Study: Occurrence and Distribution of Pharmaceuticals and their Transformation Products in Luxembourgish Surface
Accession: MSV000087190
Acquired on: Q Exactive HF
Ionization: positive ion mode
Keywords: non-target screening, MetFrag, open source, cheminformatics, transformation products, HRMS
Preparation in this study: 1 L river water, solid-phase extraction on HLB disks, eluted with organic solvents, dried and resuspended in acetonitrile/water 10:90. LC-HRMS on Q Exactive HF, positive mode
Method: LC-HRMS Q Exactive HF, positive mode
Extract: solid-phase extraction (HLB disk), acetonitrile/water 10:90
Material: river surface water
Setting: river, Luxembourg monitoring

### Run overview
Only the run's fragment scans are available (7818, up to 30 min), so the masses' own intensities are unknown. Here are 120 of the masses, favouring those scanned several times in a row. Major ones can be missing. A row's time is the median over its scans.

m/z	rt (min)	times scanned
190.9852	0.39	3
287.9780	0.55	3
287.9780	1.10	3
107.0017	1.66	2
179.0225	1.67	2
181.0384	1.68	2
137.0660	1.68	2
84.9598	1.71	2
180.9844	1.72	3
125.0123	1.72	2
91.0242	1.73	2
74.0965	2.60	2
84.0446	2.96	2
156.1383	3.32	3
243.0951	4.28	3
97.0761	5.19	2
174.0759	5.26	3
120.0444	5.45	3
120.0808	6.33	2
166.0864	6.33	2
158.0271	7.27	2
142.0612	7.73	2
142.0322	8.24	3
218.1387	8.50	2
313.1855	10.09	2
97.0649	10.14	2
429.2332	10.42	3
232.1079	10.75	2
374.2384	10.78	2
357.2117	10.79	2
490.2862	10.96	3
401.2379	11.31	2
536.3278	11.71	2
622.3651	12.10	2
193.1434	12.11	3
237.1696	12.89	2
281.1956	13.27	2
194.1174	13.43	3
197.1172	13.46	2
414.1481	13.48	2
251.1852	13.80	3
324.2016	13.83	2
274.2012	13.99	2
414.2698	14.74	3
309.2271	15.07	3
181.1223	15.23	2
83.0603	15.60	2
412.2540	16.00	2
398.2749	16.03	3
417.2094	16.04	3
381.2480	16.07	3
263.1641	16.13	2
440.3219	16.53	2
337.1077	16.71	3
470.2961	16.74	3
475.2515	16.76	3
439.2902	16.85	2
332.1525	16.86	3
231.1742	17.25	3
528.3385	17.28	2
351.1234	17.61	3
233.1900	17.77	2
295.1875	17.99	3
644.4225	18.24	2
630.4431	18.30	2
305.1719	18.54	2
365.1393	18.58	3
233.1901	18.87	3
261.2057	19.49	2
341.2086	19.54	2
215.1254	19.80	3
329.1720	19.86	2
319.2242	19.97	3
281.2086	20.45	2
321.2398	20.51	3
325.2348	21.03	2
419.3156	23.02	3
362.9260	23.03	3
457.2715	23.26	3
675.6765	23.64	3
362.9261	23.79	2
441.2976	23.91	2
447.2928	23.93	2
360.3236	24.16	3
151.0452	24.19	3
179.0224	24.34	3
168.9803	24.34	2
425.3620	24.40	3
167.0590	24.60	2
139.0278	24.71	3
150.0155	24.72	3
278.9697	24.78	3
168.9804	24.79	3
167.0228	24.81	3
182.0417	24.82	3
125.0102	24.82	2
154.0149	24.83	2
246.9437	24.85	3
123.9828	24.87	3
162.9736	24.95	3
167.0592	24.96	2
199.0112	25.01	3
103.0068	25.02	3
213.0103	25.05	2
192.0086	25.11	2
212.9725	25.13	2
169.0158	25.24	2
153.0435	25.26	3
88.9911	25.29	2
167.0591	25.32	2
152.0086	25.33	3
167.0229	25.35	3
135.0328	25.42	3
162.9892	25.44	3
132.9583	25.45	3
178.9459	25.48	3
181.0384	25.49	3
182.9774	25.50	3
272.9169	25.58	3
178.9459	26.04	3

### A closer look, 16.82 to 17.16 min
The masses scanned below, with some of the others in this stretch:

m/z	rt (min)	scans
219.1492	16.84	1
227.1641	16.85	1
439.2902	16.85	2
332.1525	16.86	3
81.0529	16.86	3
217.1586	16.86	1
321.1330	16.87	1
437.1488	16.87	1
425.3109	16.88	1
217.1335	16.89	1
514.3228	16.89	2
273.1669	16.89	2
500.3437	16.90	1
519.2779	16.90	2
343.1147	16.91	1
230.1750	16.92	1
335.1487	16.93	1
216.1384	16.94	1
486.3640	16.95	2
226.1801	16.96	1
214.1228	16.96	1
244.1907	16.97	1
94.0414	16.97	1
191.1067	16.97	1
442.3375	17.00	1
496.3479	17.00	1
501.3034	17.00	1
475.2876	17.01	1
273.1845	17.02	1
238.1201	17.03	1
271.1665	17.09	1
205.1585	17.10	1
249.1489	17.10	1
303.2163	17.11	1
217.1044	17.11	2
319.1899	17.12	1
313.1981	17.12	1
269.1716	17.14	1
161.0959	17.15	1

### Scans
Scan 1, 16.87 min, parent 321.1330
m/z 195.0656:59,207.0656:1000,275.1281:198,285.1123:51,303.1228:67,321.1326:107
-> C17H20O6, [M+H]+: mycophenolic acid or an isomer (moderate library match). COc1c(C)c2c(c(O)c1CC=C(C)CCC(=O)O)C(=O)OC2.
Peak formulas, by exact mass: m/z 321.1326 C17H21O6+ precursor; m/z 303.1228 C17H19O5+ loss of H2O; m/z 285.1123 C17H17O4+ loss of 2 H2O; m/z 275.1281 C16H19O4+ loss of CH2O2; m/z 207.0656 C11H11O4+; m/z 195.0656 C10H11O4+

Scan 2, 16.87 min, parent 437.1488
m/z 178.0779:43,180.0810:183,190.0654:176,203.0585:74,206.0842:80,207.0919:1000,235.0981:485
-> Neutral formula C22H21ClN6O2 ([M+H]+); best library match Losartan carboxylic acid, SMILES CCCCc1nc(Cl)c(C(=O)O)n1Cc1ccc(-c2ccccc2-c2nn[nH]n2)cc1.
Peak formulas, by exact mass: m/z 235.0981 C14H11N4+ from *Cc1ccc(-c2ccccc2-c2nn[nH]n2)cc1; m/z 207.0919 C14H11N2+; m/z 203.0585 C8H12ClN2O2+ from *n1c(CCCC)nc(Cl)c1C(=O)O; m/z 190.0654 C14H8N+; m/z 180.0810 C13H10N+

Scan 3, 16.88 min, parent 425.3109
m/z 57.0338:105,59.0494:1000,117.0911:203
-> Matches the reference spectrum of PPG (7). Formula C21H44O8, ion [M+H]+, structure CC(O)COC(C)COC(C)COC(C)COC(C)COC(C)COC(C)CO. Belongs to Organic oxygen compounds > Organooxygen compounds.
Peak formulas, by exact mass: m/z 117.0911 C6H13O2+; m/z 59.0494 C3H7O+; m/z 57.0338 C3H5O+

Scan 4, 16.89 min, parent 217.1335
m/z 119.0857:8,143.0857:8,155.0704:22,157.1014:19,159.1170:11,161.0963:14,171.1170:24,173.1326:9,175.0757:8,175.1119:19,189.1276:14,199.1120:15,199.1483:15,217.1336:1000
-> Best ion formula, uncertain: C13H17N2O+.
Peak formulas, by exact mass: m/z 217.1336 C13H17N2O+ precursor; m/z 175.1119 C12H15O+ loss of CH2N2; m/z 161.0963 C11H13O+ loss of C2H4N2; m/z 159.1170 C12H15+ loss of CH2N2O; m/z 157.1014 C12H13+ loss of CH4N2O; m/z 143.0857 C11H11+ loss of C2H6N2O; m/z 119.0857 C9H11+ loss of C4H6N2O

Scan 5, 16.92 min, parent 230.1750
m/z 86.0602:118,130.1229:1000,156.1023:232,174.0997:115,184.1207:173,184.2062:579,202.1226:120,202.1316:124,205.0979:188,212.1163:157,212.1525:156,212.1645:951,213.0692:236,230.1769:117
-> Likely formula C12H23NO3 ([M+H]+, ion C12H24NO3+).
Peak formulas, by exact mass: m/z 230.1769 C12H24NO3+ precursor; m/z 212.1645 C12H22NO2+ loss of H2O; m/z 156.1023 C8H14NO2+ loss of C4H10O; m/z 130.1229 C7H16NO+; m/z 86.0602 C4H8NO+
Candidates for C12H23NO3 [M+H]+, with the chance of each: Icaridin, CCC(C)OC(=O)N1CCCCC1CCO: 35%; not listed: 65%

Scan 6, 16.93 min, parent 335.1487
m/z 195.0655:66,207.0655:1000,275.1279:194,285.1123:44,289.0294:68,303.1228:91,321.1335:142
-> [M+H]+ of C18H22O6; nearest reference c12c(O)c(CC=C(C)CCC(=O)OC)c(OC)c(C)c1COC2=O, or a close isomer.
Peak formulas, by exact mass: m/z 321.1335 C17H21O6+ loss of CH2; m/z 303.1228 C17H19O5+ loss of CH4O; m/z 285.1123 C17H17O4+; m/z 275.1279 C16H19O4+ loss of C2H4O2; m/z 207.0655 C11H11O4+; m/z 195.0655 C10H11O4+

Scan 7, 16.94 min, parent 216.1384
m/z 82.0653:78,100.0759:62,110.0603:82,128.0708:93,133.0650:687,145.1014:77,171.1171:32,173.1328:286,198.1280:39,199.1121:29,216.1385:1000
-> Likely formula C14H17NO ([M+H]+, ion C14H18NO+).
Peak formulas, by exact mass: m/z 216.1385 C14H18NO+ precursor; m/z 199.1121 C14H15O+ loss of NH3; m/z 198.1280 C14H16N+ loss of H2O; m/z 173.1328 C13H17+ loss of HNCO; m/z 171.1171 C13H15+ loss of CH3NO; m/z 145.1014 C11H13+ loss of C3H5NO; m/z 133.0650 C9H9O+ loss of C5H9N; m/z 110.0603 C6H8NO+; m/z 100.0759 C5H10NO+; m/z 82.0653 C5H8N+

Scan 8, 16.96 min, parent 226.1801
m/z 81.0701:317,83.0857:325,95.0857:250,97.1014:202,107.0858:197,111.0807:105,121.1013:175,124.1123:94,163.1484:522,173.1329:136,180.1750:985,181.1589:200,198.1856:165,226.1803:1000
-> Composition C13H24NO2+; not identified further.
Peak formulas, by exact mass: m/z 226.1803 C13H24NO2+ precursor; m/z 198.1856 C12H24NO+ loss of CO; m/z 181.1589 C12H21O+ loss of CH3NO; m/z 180.1750 C12H22N+ loss of CH2O2; m/z 173.1329 C13H17+ loss of 2 H2O + NH3; m/z 163.1484 C12H19+ loss of CH5NO2; m/z 124.1123 C8H14N+; m/z 121.1013 C9H13+; m/z 111.0807 C7H11O+; m/z 107.0858 C8H11+; m/z 97.1014 C7H13+; m/z 95.0857 C7H11+; m/z 83.0857 C6H11+; m/z 81.0701 C6H9+

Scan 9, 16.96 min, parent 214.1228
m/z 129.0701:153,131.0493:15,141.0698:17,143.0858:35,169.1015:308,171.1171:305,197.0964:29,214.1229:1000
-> Composition C14H16NO+; not identified further.
Peak formulas, by exact mass: m/z 214.1229 C14H16NO+ precursor; m/z 197.0964 C14H13O+ loss of NH3; m/z 171.1171 C13H15+ loss of HNCO; m/z 169.1015 C13H13+ loss of CH3NO; m/z 143.0858 C11H11+ loss of C3H5NO; m/z 141.0698 C11H9+ loss of C3H7NO; m/z 131.0493 C9H7O+ loss of C5H9N; m/z 129.0701 C10H9+ loss of C4H7NO

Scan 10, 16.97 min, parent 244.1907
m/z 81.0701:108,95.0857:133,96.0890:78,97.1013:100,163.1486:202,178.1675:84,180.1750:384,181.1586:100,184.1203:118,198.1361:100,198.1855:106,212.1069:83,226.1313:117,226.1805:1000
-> Likely formula C13H25NO3 ([M+H]+, ion C13H26NO3+). Class: Fatty Acyls.
Peak formulas, by exact mass: m/z 226.1805 C13H24NO2+ loss of H2O; m/z 198.1855 C12H24NO+ loss of CH2O2; m/z 181.1586 C12H21O+ loss of CH5NO2; m/z 180.1750 C12H22N+ loss of CH2O2 + H2O; m/z 163.1486 C12H19+; m/z 97.1013 C7H13+; m/z 95.0857 C7H11+; m/z 81.0701 C6H9+
Candidates for C13H25NO3 [M+H]+, with the chance of each: 13-amino-13-oxotridecanoic acid, NC(=O)CCCCCCCCCCCC(=O)O (in silico): 21%; not listed: 79%

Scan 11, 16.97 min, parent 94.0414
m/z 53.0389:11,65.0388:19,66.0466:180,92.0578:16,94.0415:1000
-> Precursor loses CO to 66.0466. Fragments with one fitting formula: 65.0388 C5H5+, 53.0389 C4H5+.

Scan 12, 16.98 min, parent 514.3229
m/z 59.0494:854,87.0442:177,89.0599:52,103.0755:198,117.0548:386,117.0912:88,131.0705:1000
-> Likely formula C23H44O11 ([M+NH4]+, ion C23H48NO11+).
Peak formulas, by exact mass: m/z 131.0705 C6H11O3+; m/z 117.0912 C6H13O2+; m/z 117.0548 C5H9O3+; m/z 103.0755 C5H11O2+; m/z 89.0599 C4H9O2+; m/z 87.0442 C4H7O2+; m/z 59.0494 C3H7O+

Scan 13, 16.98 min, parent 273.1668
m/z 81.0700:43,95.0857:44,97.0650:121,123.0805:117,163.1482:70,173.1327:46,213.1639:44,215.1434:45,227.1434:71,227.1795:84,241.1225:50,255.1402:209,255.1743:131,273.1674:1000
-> Fragments with one fitting formula: 173.1327 C13H17+, 163.1482 C12H19+, 95.0857 C7H11+, 81.0700 C6H9+.

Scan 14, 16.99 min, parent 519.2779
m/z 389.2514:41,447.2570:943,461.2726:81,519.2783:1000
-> Appears at about the same time as scan 12, and the two masses fit one molecule, C23H44O11, as [M+NH4]+ there and [M+Na]+ here. The ion is then C23H44NaO11+.
Peak formulas, by exact mass: m/z 519.2783 C23H44NaO11+ precursor; m/z 461.2726 C21H42NaO9+ loss of C2H2O2; m/z 447.2570 C20H40NaO9+ loss of C3H4O2; m/z 389.2514 C18H38NaO7+

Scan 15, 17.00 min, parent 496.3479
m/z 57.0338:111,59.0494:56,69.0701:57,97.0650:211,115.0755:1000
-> Best ion formula, uncertain: C24H50NO9+.
Peak formulas, by exact mass: m/z 115.0755 C6H11O2+; m/z 97.0650 C6H9O+; m/z 69.0701 C5H9+; m/z 59.0494 C3H7O+; m/z 57.0338 C3H5O+
Candidates for C24H46O9 [M+NH4]+, with the chance of each: CC(COCC1CO1)OCC(C)OCC(C)OCC(C)OCC(C)OCC(C)OCC1CO1: 34%; not listed: 66%

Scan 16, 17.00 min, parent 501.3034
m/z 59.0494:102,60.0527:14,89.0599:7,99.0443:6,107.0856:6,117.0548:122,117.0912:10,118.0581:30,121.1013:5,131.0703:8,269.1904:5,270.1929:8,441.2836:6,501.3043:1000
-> Tentative formulas, best first: C24H46NaO9+, score 0.52; C30H45O4S+, score 0.19. Top candidate: [M+Na]+ of C24H46O9. Assuming C24H46NaO9+: peaks explained: 441.2836 C22H42NaO7+, 269.1904 C19H25O+, 131.0703 C6H11O3+, 121.1013 C9H13+, 117.0912 C6H13O2+, 117.0548 C5H9O3+, 107.0856 C8H11+, 99.0443 C5H7O2+, 89.0599 C4H9O2+, 59.0494 C3H7O+.

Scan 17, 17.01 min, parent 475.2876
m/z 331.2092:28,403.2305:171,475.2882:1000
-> Likely formula C22H44O9 ([M+Na]+, ion C22H44NaO9+). Another ion of the same compound would help confirm this.
Peak formulas, by exact mass: m/z 475.2882 C22H44NaO9+ precursor; m/z 403.2305 C18H36NaO8+ loss of C4H8O; m/z 331.2092 C15H32NaO6+

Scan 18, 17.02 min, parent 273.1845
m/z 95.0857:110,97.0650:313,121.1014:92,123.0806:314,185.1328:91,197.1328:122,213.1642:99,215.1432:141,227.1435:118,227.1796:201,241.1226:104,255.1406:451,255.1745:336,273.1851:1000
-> Best ion formula, uncertain: C18H25O2+.
Peak formulas, by exact mass: m/z 273.1851 C18H25O2+ precursor; m/z 255.1745 C18H23O+ loss of H2O; m/z 227.1796 C17H23+ loss of CH2O2; m/z 227.1435 C16H19O+ loss of C2H6O; m/z 215.1432 C15H19O+ loss of C3H6O; m/z 213.1642 C16H21+ loss of C2H4O2; m/z 197.1328 C15H17+ loss of C3H8O2; m/z 185.1328 C14H17+ loss of C4H8O2; m/z 123.0806 C8H11O+; m/z 121.1014 C9H13+; m/z 97.0650 C6H9O+; m/z 95.0857 C7H11+

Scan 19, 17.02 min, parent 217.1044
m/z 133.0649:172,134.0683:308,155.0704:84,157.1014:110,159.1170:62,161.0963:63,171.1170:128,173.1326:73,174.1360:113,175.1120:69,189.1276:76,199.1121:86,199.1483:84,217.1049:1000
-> Fragments with one fitting formula: 171.1170 C13H15+, 159.1170 C12H15+, 157.1014 C12H13+.

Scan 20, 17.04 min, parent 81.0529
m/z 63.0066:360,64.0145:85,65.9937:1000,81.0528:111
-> Best ion formula, uncertain: C5H6N+. The selected precursor is its M+1 isotope peak.

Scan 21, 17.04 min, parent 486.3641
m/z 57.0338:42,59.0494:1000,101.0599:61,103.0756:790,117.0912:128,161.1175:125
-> Likely formula C23H48O9 ([M+NH4]+, ion C23H52NO9+). Class: Organooxygen compounds.
Peak formulas, by exact mass: m/z 161.1175 C8H17O3+; m/z 117.0912 C6H13O2+; m/z 103.0756 C5H11O2+; m/z 101.0599 C5H9O2+; m/z 59.0494 C3H7O+; m/z 57.0338 C3H5O+
Candidates for C23H48O9 [M+NH4]+, with the chance of each: CC(O)COC(C)COC(C)COC(C)COC(C)COC(C)COC(C)COCCO (in silico): 9%; CC(CO)OCC(C)OCC(C)OCC(C)OCC(C)OCC(C)OCC(C)OCCO (in silico): 3%; not listed: 88%

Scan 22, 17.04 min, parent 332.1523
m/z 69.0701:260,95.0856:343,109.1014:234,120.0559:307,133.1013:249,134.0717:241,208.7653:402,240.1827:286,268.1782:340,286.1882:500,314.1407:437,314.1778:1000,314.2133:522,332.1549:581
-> Best ion formula, uncertain: C15H26NO5S+. A better scan would help confirm this.

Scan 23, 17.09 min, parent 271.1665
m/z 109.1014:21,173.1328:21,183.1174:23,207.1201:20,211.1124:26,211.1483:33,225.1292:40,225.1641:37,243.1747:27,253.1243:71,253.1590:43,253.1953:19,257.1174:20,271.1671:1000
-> Likely formula C16H24O2 ([M+Na]+, ion C16H24NaO2+). Another ion of the same compound would help confirm this.
Peak formulas, by exact mass: m/z 271.1671 C16H24NaO2+ precursor; m/z 211.1483 C16H19+; m/z 183.1174 C14H15+; m/z 173.1328 C13H17+ loss of C3H7NaO2; m/z 109.1014 C8H13+

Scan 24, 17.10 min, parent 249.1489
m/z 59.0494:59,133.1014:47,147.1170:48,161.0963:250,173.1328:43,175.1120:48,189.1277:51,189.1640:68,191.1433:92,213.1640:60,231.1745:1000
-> Likely formula C15H20O3 ([M+H]+, ion C15H21O3+). Some main peaks are unassigned, so the spectrum may be mixed.

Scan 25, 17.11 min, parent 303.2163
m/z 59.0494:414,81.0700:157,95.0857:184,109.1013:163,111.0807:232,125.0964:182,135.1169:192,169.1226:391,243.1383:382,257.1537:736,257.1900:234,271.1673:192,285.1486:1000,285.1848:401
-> Best ion formula, uncertain: C16H31O5+. This spectrum alone may not be enough to confirm it.

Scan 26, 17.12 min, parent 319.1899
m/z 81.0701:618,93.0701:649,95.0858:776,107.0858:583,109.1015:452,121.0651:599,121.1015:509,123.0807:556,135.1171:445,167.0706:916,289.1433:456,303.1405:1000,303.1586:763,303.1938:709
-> Best ion formula, uncertain: C19H27O4+.
Peak formulas, by exact mass: m/z 303.1586 C18H23O4+ loss of CH4; m/z 289.1433 C17H21O4+ loss of C2H6; m/z 167.0706 C9H11O3+; m/z 135.1171 C10H15+; m/z 123.0807 C8H11O+; m/z 121.1015 C9H13+; m/z 121.0651 C8H9O+; m/z 109.1015 C8H13+; m/z 107.0858 C8H11+; m/z 95.0858 C7H11+; m/z 93.0701 C7H9+; m/z 81.0701 C6H9+

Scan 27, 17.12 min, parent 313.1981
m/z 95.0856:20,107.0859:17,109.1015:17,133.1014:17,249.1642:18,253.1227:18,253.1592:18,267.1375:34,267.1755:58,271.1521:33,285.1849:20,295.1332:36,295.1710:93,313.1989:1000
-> Precursor loses C3H6 to 271.1521. Fragments with one fitting formula: 133.1014 C10H13+, 109.1015 C8H13+, 107.0859 C8H11+, 95.0856 C7H11+.

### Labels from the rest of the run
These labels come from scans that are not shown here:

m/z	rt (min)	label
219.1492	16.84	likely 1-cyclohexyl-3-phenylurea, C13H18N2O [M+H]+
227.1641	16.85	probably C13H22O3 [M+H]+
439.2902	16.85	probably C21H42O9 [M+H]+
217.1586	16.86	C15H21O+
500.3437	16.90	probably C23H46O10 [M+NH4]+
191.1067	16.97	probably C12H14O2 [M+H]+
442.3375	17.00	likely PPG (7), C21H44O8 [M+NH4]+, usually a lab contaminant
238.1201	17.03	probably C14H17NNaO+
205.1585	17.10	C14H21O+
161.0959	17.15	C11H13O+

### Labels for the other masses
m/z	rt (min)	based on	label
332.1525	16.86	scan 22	tentatively C15H26NO5S+
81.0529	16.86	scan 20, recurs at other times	perhaps an isotope peak of C5H6N+ (perhaps background, or a peak's tail)
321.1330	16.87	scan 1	tentatively mycophenolic acid or an isomer, C17H20O6 [M+H]+
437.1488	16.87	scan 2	putatively Losartan carboxylic acid, C22H21ClN6O2 [M+H]+
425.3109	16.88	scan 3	putatively PPG (7), C21H44O8 [M+H]+, usually a lab contaminant
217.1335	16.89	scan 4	tentatively C13H17N2O+
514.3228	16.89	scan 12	probably C23H44O11 [M+NH4]+
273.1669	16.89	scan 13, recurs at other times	no label (perhaps background, or a peak's tail)
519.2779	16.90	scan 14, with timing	probably [M+Na]+ of the molecule that gives 514.3228 (C23H44O11)
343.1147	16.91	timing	probably [M+Na]+ of the molecule that gives 321.1330 (tentatively mycophenolic acid or an isomer)
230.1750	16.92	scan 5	probably C12H23NO3 [M+H]+
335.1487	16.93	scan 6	tentatively COC(=O)CCC(C)=CCc1c(O)c2c(c(C)c1OC)COC2=O or an isomer, C18H22O6 [M+H]+
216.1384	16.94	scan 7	probably C14H17NO [M+H]+
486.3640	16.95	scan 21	probably C23H48O9 [M+NH4]+
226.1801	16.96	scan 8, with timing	probably [M+H-H2O]+ of the molecule that gives 244.1907 (C13H25NO3)
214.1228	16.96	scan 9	C14H16NO+
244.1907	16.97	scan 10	probably C13H25NO3 [M+H]+
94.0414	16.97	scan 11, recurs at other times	no label (perhaps background, or a peak's tail)
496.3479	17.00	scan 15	tentatively C24H50NO9+
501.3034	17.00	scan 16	no label
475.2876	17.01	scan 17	probably C22H44O9 [M+Na]+
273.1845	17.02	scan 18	tentatively C18H25O2+
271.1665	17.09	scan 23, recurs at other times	probably C16H24O2 [M+Na]+ (perhaps background, or a peak's tail)
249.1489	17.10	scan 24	probably C15H20O3 [M+H]+ (the spectrum may be mixed)
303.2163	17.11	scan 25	tentatively C16H31O5+
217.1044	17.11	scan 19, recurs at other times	no label (perhaps background, or a peak's tail)
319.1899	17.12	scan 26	tentatively C19H27O4+
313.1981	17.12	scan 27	no label
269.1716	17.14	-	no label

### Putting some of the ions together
- At 16.87 min, 2 masses probably come from one molecule, tentatively mycophenolic acid or an isomer (C17H20O6): 321.1330 [M+H]+ and 343.1147 [M+Na]+.
- At 16.89 min, 2 masses probably come from one molecule, C23H44O11: 514.3228 [M+NH4]+ and 519.2779 [M+Na]+.
- At 16.97 min, 2 masses probably come from one molecule, C13H25NO3: 244.1907 [M+H]+ and 226.1801 [M+H-H2O]+.